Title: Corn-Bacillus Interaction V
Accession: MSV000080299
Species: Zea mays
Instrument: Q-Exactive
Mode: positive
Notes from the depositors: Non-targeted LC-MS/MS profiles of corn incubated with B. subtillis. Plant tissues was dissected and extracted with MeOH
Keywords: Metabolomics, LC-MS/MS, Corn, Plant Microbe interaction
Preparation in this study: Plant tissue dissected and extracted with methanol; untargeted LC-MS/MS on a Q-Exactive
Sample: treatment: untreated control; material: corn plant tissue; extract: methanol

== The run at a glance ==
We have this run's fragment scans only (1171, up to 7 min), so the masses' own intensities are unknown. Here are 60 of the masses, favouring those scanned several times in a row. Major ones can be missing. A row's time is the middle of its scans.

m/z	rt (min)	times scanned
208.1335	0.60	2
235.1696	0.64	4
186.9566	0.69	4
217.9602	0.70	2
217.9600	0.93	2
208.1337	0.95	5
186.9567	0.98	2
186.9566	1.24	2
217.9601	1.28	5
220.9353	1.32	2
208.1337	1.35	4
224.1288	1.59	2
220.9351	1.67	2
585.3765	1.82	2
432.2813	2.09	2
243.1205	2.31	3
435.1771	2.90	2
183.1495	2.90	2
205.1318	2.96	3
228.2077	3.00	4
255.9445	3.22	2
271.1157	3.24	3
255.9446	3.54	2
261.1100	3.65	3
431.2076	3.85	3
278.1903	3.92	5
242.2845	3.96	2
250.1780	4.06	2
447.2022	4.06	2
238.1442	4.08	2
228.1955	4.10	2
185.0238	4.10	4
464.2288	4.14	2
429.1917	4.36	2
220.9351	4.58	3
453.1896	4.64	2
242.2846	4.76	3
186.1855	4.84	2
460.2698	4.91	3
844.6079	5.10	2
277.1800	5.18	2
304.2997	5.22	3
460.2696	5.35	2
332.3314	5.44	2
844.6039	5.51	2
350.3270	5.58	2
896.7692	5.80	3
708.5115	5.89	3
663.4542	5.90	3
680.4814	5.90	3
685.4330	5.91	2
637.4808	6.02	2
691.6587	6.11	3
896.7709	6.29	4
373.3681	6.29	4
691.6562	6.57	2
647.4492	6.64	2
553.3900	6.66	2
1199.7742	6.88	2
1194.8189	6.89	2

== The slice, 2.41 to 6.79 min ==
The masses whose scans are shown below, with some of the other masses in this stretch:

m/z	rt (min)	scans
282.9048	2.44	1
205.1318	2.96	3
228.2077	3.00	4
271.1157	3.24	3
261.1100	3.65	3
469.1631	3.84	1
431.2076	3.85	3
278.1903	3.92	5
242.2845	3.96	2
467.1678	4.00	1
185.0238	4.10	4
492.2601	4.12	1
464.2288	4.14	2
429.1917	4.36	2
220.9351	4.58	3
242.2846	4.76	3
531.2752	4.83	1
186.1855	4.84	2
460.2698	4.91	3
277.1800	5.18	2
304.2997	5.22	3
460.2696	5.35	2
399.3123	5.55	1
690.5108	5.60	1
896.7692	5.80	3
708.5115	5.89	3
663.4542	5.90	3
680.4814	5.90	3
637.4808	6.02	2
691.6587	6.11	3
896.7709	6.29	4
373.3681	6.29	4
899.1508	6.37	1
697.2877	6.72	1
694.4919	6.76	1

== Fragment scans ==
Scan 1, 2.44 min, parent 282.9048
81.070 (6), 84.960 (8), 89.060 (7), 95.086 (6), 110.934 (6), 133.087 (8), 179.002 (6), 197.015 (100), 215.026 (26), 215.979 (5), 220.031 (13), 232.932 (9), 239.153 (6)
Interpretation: No formula scored well. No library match.

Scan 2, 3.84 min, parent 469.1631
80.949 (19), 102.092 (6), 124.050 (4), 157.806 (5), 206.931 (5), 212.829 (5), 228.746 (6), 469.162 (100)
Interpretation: Ion formula C24H30KO7+; adduct and structure open. This ion alone may not settle the call.

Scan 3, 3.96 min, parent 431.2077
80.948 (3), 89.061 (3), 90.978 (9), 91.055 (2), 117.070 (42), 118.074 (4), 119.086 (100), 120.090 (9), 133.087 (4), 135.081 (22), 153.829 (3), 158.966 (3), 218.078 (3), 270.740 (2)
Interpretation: Tentative composition C24H31O7+.
Peaks: 117.070: C9H9+; 119.086: C9H11+; 135.081: C9H11O+

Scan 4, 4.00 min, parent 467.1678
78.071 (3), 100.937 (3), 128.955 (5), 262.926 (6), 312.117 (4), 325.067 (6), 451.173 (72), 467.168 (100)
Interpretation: Tentative composition C24H28NaO8+.

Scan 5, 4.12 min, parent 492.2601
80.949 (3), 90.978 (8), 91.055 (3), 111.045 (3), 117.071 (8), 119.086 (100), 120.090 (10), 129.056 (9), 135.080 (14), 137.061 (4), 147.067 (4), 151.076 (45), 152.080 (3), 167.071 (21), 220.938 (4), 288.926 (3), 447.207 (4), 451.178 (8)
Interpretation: Tentative composition C26H38NO8+.
Peaks: 119.086: C9H11+; 135.080: C9H11O+; 137.061: C8H9O2+; 151.076: C9H11O2+; 167.071: C9H11O3+

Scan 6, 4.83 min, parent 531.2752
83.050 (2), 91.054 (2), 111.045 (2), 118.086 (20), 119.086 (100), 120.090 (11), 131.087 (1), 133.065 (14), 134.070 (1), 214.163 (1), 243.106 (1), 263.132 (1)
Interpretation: No formula scored well. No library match.

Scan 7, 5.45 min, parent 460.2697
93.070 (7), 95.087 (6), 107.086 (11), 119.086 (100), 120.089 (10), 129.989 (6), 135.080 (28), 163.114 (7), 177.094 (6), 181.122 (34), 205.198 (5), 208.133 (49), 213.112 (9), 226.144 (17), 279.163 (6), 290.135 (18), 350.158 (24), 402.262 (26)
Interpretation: No formula scored well. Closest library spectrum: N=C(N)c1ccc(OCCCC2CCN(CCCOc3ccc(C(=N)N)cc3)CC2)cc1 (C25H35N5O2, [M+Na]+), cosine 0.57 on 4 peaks; too weak to name it.

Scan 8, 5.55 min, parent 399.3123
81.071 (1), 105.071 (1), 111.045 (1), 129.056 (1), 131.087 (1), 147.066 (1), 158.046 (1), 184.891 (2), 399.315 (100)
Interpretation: No formula scored well. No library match.

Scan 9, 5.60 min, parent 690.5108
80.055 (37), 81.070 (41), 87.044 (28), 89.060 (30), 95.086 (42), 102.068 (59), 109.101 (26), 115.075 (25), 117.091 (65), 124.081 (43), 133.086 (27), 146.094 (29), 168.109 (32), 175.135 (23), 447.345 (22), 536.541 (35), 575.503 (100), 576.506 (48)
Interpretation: Tentative composition C37H73NO8P+. Class: Glycerophospholipids.
Peaks: 81.070: C6H9+; 87.044: C4H7O2+; 95.086: C7H11+; 109.101: C8H13+; 115.075: C6H11O2+; 117.091: C6H13O2+; 175.135: C12H17N+•; 536.541: C35H70NO2+

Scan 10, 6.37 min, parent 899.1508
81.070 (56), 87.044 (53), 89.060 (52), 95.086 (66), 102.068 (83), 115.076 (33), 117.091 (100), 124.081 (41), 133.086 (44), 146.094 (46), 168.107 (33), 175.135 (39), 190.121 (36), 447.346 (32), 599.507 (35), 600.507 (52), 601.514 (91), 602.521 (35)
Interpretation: No formula scored well. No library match.

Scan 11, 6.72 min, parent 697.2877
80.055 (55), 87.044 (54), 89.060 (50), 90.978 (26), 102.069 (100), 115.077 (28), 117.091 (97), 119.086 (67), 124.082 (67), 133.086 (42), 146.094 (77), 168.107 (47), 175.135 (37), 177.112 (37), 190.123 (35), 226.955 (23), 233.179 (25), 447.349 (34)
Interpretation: No formula scored well. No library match.

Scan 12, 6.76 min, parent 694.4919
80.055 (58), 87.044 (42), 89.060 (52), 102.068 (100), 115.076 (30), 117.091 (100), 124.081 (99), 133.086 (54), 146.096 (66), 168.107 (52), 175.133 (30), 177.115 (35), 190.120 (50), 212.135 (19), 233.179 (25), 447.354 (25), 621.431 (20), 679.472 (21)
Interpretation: No formula scored well. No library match.

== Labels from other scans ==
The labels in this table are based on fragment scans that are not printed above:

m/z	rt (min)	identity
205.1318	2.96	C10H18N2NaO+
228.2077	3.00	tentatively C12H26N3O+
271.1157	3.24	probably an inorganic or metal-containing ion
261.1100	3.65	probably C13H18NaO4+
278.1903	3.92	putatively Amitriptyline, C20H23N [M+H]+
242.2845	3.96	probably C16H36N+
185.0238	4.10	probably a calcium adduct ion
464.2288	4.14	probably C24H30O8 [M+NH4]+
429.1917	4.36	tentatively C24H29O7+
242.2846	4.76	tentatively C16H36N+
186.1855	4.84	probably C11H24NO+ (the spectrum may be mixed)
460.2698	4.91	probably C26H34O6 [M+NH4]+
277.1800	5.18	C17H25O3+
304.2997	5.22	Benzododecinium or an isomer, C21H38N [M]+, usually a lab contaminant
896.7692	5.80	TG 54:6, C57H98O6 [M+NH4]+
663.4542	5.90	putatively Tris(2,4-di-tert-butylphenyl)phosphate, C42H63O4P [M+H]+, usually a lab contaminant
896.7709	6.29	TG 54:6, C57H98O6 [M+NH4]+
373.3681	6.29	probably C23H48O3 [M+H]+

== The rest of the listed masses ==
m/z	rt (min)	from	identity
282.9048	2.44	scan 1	no label
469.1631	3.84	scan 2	probably C24H30KO7+
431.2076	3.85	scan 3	tentatively C24H31O7+
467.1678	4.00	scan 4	tentatively C24H28NaO8+
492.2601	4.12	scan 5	tentatively C26H38NO8+
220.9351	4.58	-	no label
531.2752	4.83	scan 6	no label
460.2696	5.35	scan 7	no label
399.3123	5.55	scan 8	no label
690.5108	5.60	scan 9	tentatively C37H73NO8P+
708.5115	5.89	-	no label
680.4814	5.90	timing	probably [M+NH4]+ of the molecule that gives 663.4542 (putatively Tris(2,4-di-tert-butylphenyl)phosphate), usually a lab contaminant
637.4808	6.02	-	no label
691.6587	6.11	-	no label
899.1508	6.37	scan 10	no label
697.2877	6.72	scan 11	no label
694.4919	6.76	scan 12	no label

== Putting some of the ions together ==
- At 5.90 min, 2 masses probably come from one molecule, putatively Tris(2,4-di-tert-butylphenyl)phosphate (C42H63O4P), usually a lab contaminant: 663.4542 [M+H]+ and 680.4814 [M+NH4]+.